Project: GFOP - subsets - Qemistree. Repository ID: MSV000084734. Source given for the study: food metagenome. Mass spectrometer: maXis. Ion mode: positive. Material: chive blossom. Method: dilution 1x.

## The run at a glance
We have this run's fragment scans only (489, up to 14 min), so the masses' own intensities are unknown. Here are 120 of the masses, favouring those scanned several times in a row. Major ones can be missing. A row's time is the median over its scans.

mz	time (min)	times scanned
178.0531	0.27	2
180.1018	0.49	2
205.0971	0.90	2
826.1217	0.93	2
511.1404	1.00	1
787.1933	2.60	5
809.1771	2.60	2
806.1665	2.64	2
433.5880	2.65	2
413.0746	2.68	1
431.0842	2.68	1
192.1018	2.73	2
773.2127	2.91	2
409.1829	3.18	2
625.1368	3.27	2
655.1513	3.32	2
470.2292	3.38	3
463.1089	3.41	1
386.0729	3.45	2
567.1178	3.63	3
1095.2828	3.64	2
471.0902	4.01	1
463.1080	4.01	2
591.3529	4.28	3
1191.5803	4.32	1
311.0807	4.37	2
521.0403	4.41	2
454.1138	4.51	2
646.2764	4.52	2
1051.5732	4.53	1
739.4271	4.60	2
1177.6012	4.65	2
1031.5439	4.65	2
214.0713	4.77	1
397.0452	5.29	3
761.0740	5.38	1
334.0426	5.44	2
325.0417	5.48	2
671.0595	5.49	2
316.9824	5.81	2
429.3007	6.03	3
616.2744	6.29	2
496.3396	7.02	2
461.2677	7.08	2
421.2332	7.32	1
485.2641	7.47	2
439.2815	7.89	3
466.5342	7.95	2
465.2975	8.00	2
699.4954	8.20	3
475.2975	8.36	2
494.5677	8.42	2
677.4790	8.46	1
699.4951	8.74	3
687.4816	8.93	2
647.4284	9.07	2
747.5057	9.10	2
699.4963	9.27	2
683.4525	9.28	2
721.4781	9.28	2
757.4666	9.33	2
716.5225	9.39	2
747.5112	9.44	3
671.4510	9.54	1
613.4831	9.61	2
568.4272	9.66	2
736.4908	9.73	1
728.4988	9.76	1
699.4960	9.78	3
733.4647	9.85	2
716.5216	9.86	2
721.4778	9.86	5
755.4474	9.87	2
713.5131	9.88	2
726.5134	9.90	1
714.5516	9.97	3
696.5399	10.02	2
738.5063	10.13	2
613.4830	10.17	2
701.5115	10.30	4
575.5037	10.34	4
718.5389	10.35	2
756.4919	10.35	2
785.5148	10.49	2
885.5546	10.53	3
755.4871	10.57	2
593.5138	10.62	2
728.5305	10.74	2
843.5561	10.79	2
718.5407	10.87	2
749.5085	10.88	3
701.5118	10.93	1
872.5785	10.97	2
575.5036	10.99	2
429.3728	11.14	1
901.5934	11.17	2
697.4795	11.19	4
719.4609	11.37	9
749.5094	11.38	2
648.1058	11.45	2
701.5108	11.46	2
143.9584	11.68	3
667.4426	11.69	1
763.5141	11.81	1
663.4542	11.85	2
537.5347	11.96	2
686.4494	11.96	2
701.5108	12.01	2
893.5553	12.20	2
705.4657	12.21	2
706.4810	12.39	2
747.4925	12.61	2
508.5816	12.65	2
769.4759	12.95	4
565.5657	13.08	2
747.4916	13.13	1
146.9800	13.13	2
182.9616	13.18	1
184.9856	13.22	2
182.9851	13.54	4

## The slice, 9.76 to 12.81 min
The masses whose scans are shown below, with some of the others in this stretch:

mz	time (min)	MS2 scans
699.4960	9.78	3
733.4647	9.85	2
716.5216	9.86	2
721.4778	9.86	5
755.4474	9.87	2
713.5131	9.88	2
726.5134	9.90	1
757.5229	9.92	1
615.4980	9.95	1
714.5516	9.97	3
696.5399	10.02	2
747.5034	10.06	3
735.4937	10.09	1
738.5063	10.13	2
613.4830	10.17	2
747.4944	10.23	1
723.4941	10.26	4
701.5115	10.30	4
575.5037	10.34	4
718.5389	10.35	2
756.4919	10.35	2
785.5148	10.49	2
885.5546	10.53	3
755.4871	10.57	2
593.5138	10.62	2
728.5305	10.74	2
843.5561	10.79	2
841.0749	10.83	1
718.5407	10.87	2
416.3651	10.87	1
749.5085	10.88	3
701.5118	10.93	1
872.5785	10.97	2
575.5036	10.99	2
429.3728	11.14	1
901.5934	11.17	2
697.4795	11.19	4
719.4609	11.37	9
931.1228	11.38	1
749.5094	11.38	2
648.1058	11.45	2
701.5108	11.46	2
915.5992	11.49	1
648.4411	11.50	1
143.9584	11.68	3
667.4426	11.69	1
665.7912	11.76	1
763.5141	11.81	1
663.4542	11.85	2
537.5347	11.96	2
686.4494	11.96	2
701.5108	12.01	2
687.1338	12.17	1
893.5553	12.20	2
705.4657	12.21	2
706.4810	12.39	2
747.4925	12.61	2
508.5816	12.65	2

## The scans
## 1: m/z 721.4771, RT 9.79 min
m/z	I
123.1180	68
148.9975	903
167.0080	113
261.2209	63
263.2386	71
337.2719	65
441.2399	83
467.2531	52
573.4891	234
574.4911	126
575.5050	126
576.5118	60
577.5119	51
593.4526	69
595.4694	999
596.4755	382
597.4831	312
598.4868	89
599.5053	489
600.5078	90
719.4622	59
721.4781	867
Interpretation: Likely formula C39H71O8P ([M+Na]+, ion C39H71NaO8P+). Confidence 0.95.
Annotated peaks: 148.9975 C2H7NaO4P+; 167.0080 C2H9NaO5P+; 261.2209 C18H29O+; 337.2719 C19H38NaO3+; 467.2531 C23H41NaO6P+; 573.4891 C37H65O4+; 575.5050 C37H67O4+; 597.4831 C37H66NaO4+; 721.4781 precursor

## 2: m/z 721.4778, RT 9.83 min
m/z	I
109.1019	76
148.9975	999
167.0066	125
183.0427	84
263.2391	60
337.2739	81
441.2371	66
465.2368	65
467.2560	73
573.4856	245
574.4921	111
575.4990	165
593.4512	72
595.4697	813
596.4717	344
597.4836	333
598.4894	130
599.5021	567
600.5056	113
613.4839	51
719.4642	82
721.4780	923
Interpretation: Likely formula C39H71O8P ([M+Na]+, ion C39H71NaO8P+). Confidence 0.95.
Annotated peaks: 109.1019 C8H13+; 148.9975 C2H7NaO4P+; 183.0427 C5H12O5P+; 337.2739 C21H37O3+; 441.2371 C21H39NaO6P+; 465.2368 C23H39NaO6P+; 575.4990 C35H68NaO4+; 597.4836 C37H66NaO4+; 599.5021 C37H68NaO4+; 613.4839 C39H65O5+; 721.4780 precursor

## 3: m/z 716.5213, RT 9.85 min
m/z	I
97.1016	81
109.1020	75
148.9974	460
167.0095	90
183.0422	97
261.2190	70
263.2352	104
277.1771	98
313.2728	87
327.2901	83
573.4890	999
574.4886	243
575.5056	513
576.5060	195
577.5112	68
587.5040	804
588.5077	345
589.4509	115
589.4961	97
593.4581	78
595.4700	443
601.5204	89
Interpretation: phosphatidylethanolamine; PE 34:2; C39H74NO8P; [M+H]+.
Annotated peaks: 97.1016 C7H13+; 109.1020 C8H13+; 167.0095 C4H8O5P+; 183.0422 C5H12O5P+; 313.2728 C19H37O3+; 327.2901 C20H39O3+; 573.4890 C37H65O4+; 575.5056 C37H67O4+; 587.5040 C38H67O4+; 589.4961 C34H70O5P+; 595.4700 C32H68O7P+

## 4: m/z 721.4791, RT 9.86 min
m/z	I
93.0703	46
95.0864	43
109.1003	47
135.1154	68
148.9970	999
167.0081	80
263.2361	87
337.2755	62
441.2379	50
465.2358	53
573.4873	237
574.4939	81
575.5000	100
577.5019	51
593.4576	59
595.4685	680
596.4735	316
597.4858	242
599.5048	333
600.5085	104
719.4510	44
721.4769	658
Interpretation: Likely formula C39H71O8P ([M+Na]+, ion C39H71NaO8P+). Confidence 0.95.
Annotated peaks: 93.0703 C7H9+; 95.0864 C7H11+; 109.1003 C8H13+; 148.9970 C2H7NaO4P+; 167.0081 C2H9NaO5P+; 337.2755 C21H37O3+; 465.2358 C23H39NaO6P+; 575.5000 C35H68NaO4+; 597.4858 C37H66NaO4+; 721.4769 precursor

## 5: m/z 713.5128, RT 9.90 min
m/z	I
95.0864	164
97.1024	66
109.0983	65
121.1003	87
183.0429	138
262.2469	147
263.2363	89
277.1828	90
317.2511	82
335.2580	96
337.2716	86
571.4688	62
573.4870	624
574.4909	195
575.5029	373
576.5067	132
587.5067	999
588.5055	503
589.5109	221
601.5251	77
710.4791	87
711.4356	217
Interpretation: Tentative composition C40H74O8P+. Another ion of the same compound would help confirm this. Confidence 0.50.
Annotated peaks: 95.0864 C7H11+; 121.1003 C9H13+; 263.2363 C18H31O+; 335.2580 C21H35O3+; 573.4870 C37H65O4+; 575.5029 C37H67O4+; 587.5067 C38H67O4+

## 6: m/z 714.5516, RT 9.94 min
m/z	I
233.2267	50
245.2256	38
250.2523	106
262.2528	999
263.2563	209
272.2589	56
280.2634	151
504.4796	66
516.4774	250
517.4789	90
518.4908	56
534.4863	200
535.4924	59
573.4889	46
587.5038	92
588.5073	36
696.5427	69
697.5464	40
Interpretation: Tentatively the lipid HexCer 34:2;O3 (C40H75NO9, [M+H]+). Confidence 0.53.
Annotated peaks: 233.2267 C17H29+; 250.2523 C17H32N+; 262.2528 C18H32N+; 272.2589 C16H34NO2+; 280.2634 C18H34NO+; 504.4796 C33H62NO2+; 516.4774 C34H62NO2+; 518.4908 C34H64NO2+; 534.4863 C34H64NO3+; 573.4889 C37H65O4+; 587.5038 C38H67O4+; 696.5427 C40H74NO8+ (H2O lost)

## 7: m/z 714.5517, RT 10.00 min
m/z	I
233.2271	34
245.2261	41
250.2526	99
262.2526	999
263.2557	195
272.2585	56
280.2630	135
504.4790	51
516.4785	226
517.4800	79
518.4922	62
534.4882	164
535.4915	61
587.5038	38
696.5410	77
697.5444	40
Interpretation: Tentatively the lipid HexCer 34:2;O3 (C40H75NO9, [M+H]+). Confidence 0.53.
Annotated peaks: 245.2261 C18H29+; 250.2526 C17H32N+; 262.2526 C18H32N+; 272.2585 C16H34NO2+; 280.2630 C18H34NO+; 504.4790 C33H62NO2+; 516.4785 C34H62NO2+; 518.4922 C34H64NO2+; 534.4882 C34H64NO3+; 696.5410 C40H74NO8+ (H2O lost)

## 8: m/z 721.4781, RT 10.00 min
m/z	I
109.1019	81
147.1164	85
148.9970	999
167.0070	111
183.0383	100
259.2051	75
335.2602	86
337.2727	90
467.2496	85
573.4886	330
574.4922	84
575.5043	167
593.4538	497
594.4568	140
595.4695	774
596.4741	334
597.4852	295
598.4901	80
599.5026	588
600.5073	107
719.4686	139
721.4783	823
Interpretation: Likely formula C39H71O8P ([M+Na]+, ion C39H71NaO8P+). Confidence 0.73.
Annotated peaks: 109.1019 C8H13+; 147.1164 C11H15+; 148.9970 C2H7NaO4P+; 259.2051 C18H27O+; 575.5043 C37H67O4+; 597.4852 C37H66NaO4+; 599.5026 C37H68NaO4+; 721.4783 precursor

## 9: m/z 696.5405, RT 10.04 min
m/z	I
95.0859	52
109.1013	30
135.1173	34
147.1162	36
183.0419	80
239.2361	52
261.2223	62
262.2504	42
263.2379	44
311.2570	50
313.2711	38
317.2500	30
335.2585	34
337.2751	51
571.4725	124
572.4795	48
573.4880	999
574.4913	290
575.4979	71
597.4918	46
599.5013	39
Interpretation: Tentative composition C40H74NO8+. Confidence 0.52.
Annotated peaks: 95.0859 C7H11+; 239.2361 C16H31O+; 261.2223 C18H29O+; 263.2379 C18H31O+; 311.2570 C19H35O3+; 337.2751 C21H37O3+; 571.4725 C37H63O4+; 573.4880 C37H65O4+

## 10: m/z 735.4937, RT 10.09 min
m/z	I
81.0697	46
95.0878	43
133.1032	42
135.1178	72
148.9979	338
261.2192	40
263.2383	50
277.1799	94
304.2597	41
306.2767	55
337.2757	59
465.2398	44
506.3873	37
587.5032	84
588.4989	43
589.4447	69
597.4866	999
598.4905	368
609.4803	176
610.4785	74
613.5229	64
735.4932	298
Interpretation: Tentative composition C40H73NaO8P+. Another ion of the same compound would help confirm this. Confidence 0.78.
Annotated peaks: 81.0697 C6H9+; 135.1178 C10H15+; 148.9979 C2H7NaO4P+; 263.2383 C18H31O+; 277.1799 C17H25O3+; 465.2398 C23H39NaO6P+; 735.4932 precursor

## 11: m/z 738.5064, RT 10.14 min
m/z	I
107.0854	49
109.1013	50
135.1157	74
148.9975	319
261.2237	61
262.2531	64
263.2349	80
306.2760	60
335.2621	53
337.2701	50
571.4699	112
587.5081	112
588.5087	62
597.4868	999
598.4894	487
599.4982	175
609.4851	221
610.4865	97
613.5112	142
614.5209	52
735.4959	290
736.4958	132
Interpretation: phosphatidylethanolamine; PE 36:5; C41H72NO8P; [M+H]+. Sum composition; the individual chains are not resolved.
Annotated peaks: 107.0854 C8H11+; 109.1013 C8H13+; 262.2531 C18H32N+; 571.4699 C37H63O4+; 597.4868 C39H65O4+

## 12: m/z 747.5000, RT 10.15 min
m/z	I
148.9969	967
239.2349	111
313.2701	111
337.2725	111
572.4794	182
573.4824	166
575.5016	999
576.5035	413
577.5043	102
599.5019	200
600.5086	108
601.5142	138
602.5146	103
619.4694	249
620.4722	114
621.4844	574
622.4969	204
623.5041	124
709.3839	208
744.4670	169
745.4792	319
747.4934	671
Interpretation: No formula scored well. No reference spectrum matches.

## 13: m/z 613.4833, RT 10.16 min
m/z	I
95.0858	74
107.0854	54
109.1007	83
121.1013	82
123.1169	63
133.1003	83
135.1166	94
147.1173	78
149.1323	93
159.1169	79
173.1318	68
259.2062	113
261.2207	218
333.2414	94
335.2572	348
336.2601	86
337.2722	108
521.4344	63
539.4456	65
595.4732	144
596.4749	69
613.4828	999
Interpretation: Composition C39H65O5+; not identified further. Confidence 1.00. Likely class: Glycerolipids.
Annotated peaks: 95.0858 C7H11+; 107.0854 C8H11+; 109.1007 C8H13+; 121.1013 C9H13+; 123.1169 C9H15+; 133.1003 C10H13+; 135.1166 C10H15+; 147.1173 C11H15+; 149.1323 C11H17+; 159.1169 C12H15+; 173.1318 C13H17+; 259.2062 C18H27O+; 261.2207 C18H29O+; 333.2414 C21H33O3+; 335.2572 C21H35O3+; 337.2722 C21H37O3+; 521.4344 C36H57O2+ (C3H8O3 lost); 539.4456 C36H59O3+ (C3H6O2 lost); 595.4732 C39H63O4+ (H2O lost); 613.4828 precursor

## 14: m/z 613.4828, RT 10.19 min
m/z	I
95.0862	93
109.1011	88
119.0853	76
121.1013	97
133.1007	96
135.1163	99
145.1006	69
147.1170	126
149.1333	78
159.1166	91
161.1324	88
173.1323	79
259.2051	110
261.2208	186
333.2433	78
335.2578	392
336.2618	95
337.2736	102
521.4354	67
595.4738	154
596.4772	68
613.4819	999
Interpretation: Composition C39H65O5+; not identified further. Confidence 1.00. Likely class: Glycerolipids.
Annotated peaks: 95.0862 C7H11+; 109.1011 C8H13+; 119.0853 C9H11+; 121.1013 C9H13+; 133.1007 C10H13+; 135.1163 C10H15+; 145.1006 C11H13+; 147.1170 C11H15+; 149.1333 C11H17+; 159.1166 C12H15+; 161.1324 C12H17+; 173.1323 C13H17+; 259.2051 C18H27O+; 261.2208 C18H29O+; 333.2433 C21H33O3+; 335.2578 C21H35O3+; 337.2736 C21H37O3+; 521.4354 C36H57O2+ (C3H8O3 lost); 595.4738 C39H63O4+ (H2O lost); 613.4819 precursor

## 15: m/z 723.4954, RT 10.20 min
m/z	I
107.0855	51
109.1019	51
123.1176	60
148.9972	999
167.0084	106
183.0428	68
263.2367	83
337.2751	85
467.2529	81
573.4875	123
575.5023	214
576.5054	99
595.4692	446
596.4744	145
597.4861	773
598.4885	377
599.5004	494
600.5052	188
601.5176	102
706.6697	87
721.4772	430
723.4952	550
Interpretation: [M+Na]+ of C39H73O8P; a weak lead is CCCCCC=CCC=CCCCCCCCC(=O)OCC(COP(=O)(O)OCC)OC(=O)CCCCCCCCCCCCCCC or something close to it. Confidence 0.51. Likely class: Glycerophospholipids. Another ion of the same compound would help confirm this.
Annotated peaks: 107.0855 C8H11+; 109.1019 C8H13+; 123.1176 C9H15+; 148.9972 C2H7NaO4P+; 167.0084 C2H9NaO5P+; 263.2367 C18H31O+; 337.2751 C21H37O3+; 467.2529 C23H41NaO6P+; 599.5004 C37H68NaO4+; 601.5176 C37H70NaO4+; 723.4952 precursor

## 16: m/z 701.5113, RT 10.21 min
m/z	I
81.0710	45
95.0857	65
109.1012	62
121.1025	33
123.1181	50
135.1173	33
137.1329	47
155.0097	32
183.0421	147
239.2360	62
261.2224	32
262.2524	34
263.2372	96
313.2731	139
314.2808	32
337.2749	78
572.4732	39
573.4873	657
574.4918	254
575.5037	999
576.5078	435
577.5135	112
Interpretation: [M+H]+ of C39H73O8P; a weak lead is 1-palmitoyl-2-linoleoyl-glycero-3-phosphoethanol, CCCCCC=CCC=CCCCCCCCC(=O)OC(COC(=O)CCCCCCCCCCCCCCC)COP(=O)(O)OCC or something close to it. Confidence 0.55.
Annotated peaks: 95.0857 C7H11+; 109.1012 C8H13+; 137.1329 C10H17+; 183.0421 C5H12O5P+; 239.2360 C16H31O+; 263.2372 C18H31O+; 313.2731 C19H37O3+; 337.2749 C21H37O3+; 573.4873 C37H65O4+; 575.5037 C37H67O4+

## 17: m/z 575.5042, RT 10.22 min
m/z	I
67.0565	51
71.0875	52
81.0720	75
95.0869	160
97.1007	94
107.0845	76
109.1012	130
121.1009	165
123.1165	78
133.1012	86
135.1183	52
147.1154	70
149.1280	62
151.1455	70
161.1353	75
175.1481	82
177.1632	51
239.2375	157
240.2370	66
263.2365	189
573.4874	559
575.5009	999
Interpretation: Tentative composition C37H67O4+.

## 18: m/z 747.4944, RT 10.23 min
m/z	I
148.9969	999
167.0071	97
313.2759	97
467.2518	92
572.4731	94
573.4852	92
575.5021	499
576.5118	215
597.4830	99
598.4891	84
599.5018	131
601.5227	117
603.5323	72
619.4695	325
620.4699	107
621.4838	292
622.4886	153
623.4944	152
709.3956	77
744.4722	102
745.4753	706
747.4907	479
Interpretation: CCCCCC=CCC=CCCCCCCCC(=O)OCC(COP(=O)(O)OCC)OC(=O)CCCCCCCC=CCC=CCCCCC or a close isomer (C41H73O8P, [M+Na]+). Confidence 0.94.
Ranked candidates for C41H73O8P [M+Na]+: CCCCCC=CCC=CCCCCCCCC(=O)OCC(COP(=O)(O)OCC)OC(=O)CCCCCCCC=CCC=CCCCCC 0.35; CCCCCC=CCC=CCC=CCC=CCCCC(=O)OC(COC(=O)CCCCCCCCCCCCCCC)COP(=O)(O)OCC 0.09; CCCCC=CCC=CCCCCCCCC(=O)OCC(COP(=O)(O)OCC)OC(=O)CCCCCCCC=CCC=CCCCCCC 0.03; something else 0.53
Annotated peaks: 148.9969 C2H7NaO4P+; 167.0071 C2H9NaO5P+; 467.2518 C23H41NaO6P+; 747.4907 precursor

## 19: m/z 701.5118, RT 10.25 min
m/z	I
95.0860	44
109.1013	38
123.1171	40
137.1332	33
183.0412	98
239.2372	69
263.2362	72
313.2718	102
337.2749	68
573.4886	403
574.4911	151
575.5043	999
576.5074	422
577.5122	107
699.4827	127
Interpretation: [M+H]+ of C39H73O8P; a weak lead is 1-palmitoyl-2-linoleoyl-glycero-3-phosphoethanol, CCCCCC=CCC=CCCCCCCCC(=O)OC(COC(=O)CCCCCCCCCCCCCCC)COP(=O)(O)OCC or something close to it. Confidence 0.55.
Annotated peaks: 95.0860 C7H11+; 123.1171 C9H15+; 183.0412 C5H12O5P+; 239.2372 C16H31O+; 263.2362 C18H31O+; 337.2749 C21H37O3+; 573.4886 C37H65O4+; 575.5043 C37H67O4+

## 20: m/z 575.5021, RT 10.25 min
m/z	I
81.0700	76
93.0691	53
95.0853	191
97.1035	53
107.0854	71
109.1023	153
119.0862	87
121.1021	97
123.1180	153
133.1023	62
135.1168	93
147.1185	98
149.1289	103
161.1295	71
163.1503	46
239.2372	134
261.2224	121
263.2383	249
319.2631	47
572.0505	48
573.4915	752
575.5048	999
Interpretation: Tentative composition C37H67O4+.

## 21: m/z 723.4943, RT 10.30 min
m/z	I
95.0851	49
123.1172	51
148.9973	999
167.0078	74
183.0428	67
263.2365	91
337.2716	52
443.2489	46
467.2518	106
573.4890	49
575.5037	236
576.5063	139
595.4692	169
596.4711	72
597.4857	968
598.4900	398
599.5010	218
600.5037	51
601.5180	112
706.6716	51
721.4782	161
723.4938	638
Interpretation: [M+Na]+ of C39H73O8P; a weak lead is CCCCCC=CCC=CCCCCCCCC(=O)OCC(COP(=O)(O)OCC)OC(=O)CCCCCCCCCCCCCCC or something close to it. Confidence 0.53.
Annotated peaks: 95.0851 C7H11+; 123.1172 C9H15+; 148.9973 C2H7NaO4P+; 167.0078 C2H9NaO5P+; 263.2365 C18H31O+; 337.2716 C19H38NaO3+; 467.2518 C23H41NaO6P+; 573.4890 C37H65O4+; 599.5010 C37H68NaO4+; 601.5180 C37H70NaO4+; 723.4938 precursor

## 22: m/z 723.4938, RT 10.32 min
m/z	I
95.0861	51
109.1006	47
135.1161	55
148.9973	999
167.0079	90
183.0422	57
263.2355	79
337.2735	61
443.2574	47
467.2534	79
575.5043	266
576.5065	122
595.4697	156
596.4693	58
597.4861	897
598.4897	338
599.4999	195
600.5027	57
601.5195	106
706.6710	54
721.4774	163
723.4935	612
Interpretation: [M+Na]+ of C39H73O8P; a weak lead is CCCCCC=CCC=CCCCCCCCC(=O)OCC(COP(=O)(O)OCC)OC(=O)CCCCCCCCCCCCCCC or something close to it. Confidence 0.53. Likely class: Glycerophospholipids.
Annotated peaks: 95.0861 C7H11+; 109.1006 C8H13+; 135.1161 C10H15+; 148.9973 C2H7NaO4P+; 167.0079 C2H9NaO5P+; 263.2355 C16H32NaO+; 337.2735 C21H37O3+; 443.2574 C23H40O6P+; 467.2534 C23H41NaO6P+; 599.4999 C37H68NaO4+; 601.5195 C37H70NaO4+; 723.4935 precursor

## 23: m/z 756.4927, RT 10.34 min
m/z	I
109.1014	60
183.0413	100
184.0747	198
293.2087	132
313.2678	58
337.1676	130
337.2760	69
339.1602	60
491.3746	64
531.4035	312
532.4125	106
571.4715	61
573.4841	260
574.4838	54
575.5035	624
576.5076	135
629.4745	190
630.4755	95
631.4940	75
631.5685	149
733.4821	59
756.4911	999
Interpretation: Fragments with one fitting formula: 109.1014 C8H13+. No formula scored well. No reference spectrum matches.

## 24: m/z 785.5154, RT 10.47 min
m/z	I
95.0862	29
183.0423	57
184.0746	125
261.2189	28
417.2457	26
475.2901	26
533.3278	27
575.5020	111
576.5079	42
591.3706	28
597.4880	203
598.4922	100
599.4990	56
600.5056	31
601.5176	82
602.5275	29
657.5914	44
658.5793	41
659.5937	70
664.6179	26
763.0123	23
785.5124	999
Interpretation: Fragments with one fitting formula: 95.0862 C7H11+. No formula scored well. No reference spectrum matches.

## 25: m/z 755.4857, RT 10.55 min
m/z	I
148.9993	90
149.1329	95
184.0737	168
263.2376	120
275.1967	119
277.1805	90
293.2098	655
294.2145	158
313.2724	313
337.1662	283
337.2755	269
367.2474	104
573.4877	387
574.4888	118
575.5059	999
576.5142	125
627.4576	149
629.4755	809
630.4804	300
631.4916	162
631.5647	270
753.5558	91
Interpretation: Fragments with one fitting formula: 149.1329 C11H17+. No formula scored well. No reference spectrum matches.

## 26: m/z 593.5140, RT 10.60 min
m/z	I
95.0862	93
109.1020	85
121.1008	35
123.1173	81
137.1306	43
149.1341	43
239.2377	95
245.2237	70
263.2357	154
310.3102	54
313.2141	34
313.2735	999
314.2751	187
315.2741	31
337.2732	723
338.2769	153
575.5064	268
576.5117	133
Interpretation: Likely formula C37H68O5 ([M+H]+, ion C37H69O5+). Confidence 1.00. Likely class: Glycerolipids.
Annotated peaks: 95.0862 C7H11+; 109.1020 C8H13+; 123.1173 C9H15+; 239.2377 C16H31O+; 263.2357 C18H31O+; 313.2735 C19H37O3+; 337.2732 C21H37O3+; 575.5064 C37H67O4+ (H2O lost)

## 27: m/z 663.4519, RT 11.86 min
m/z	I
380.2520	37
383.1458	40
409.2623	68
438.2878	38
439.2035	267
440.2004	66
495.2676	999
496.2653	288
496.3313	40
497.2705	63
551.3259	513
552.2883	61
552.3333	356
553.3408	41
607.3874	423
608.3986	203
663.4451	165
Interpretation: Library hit: Tris(2,4-di-tert-butylphenyl)phosphate; C42H63O4P; [M+H]+; CC(C)(C)c1ccc(OP(=O)(Oc2ccc(C(C)(C)C)cc2C(C)(C)C)Oc2ccc(C(C)(C)C)cc2C(C)(C)C)c(C(C)(C)C)c1.
Annotated peaks: 439.2035 C26H32O4P+; 495.2676 C30H40O4P+; 551.3259 C34H48O4P+; 608.3986 C38H57O4P+•

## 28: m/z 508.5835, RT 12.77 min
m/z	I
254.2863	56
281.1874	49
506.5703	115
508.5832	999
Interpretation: Tentative composition C35H74N+. This scan alone may not settle the call.

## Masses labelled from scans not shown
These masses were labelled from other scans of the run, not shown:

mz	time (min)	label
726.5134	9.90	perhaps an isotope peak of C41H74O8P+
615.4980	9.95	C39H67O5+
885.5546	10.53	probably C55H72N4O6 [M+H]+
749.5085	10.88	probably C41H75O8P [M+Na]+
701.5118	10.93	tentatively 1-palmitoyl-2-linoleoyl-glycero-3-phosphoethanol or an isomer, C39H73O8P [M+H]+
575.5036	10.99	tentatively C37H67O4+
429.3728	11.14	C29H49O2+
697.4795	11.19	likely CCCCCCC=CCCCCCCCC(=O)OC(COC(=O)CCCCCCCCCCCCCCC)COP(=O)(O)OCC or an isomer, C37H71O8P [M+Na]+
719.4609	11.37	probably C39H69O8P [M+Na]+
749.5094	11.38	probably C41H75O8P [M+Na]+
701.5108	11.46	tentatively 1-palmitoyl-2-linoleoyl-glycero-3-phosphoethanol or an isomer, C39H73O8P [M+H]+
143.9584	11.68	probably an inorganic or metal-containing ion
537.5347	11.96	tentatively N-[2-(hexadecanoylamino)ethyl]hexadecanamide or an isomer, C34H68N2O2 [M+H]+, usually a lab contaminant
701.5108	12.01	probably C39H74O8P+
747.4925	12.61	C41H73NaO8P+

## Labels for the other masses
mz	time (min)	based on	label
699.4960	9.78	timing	probably [M+H]+ of the molecule that gives 721.4778 (C39H71O8P)
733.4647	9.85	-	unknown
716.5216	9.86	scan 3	PE 34:2, C39H74NO8P [M+H]+
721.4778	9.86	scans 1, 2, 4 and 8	probably C39H71O8P [M+Na]+
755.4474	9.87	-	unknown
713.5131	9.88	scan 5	tentatively C40H74O8P+
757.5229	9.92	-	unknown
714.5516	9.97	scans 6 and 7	tentatively HexCer 34:2;O3, C40H75NO9 [M+H]+
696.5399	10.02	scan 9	tentatively C40H74NO8+
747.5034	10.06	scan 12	unknown
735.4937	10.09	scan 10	tentatively C40H73NaO8P+
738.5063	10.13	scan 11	PE 36:5, C41H72NO8P [M+H]+
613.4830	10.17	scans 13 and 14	C39H65O5+
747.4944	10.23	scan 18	CCCCCC=CCC=CCCCCCCCC(=O)OCC(COP(=O)(O)OCC)OC(=O)CCCCCCCC=CCC=CCCCCC or an isomer, C41H73O8P [M+Na]+
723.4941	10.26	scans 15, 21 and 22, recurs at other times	tentatively CCCCCC=CCC=CCCCCCCCC(=O)OCC(COP(=O)(O)OCC)OC(=O)CCCCCCCCCCCCCCC or an isomer, C39H73O8P [M+Na]+ (perhaps background, or a peak's tail)
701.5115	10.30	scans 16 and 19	tentatively 1-palmitoyl-2-linoleoyl-glycero-3-phosphoethanol or an isomer, C39H73O8P [M+H]+
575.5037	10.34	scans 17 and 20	tentatively C37H67O4+
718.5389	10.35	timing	probably [M+NH4]+ of the molecule that gives 701.5115 (C39H73O8P)
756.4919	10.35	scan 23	unknown
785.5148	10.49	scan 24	unknown
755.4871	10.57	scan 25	unknown
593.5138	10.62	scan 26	probably C37H68O5 [M+H]+
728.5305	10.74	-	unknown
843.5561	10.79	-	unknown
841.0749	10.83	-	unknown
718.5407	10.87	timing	probably [M+NH4]+ of the molecule that gives 701.5118 (C39H73O8P)
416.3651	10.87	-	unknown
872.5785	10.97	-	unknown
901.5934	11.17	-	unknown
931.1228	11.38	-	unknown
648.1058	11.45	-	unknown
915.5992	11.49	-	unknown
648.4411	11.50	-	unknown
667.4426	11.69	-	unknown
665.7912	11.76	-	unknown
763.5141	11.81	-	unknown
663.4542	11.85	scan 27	putatively Tris(2,4-di-tert-butylphenyl)phosphate, C42H63O4P [M+H]+, usually a lab contaminant
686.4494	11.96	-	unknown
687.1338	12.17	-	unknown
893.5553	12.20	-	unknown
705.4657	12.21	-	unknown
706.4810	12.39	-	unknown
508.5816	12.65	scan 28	tentatively C35H74N+

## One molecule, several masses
- At 9.86 min, 2 masses probably come from one molecule, C39H71O8P: 721.4778 [M+Na]+ and 699.4960 [M+H]+.
- At 10.30 min, 2 masses probably come from one molecule, tentatively 1-palmitoyl-2-linoleoyl-glycero-3-phosphoethanol or an isomer (C39H73O8P): 701.5115 [M+H]+ and 718.5389 [M+NH4]+.
- At 10.93 min, 2 masses probably come from one molecule, tentatively 1-palmitoyl-2-linoleoyl-glycero-3-phosphoethanol or an isomer (C39H73O8P): 701.5118 [M+H]+ and 718.5407 [M+NH4]+.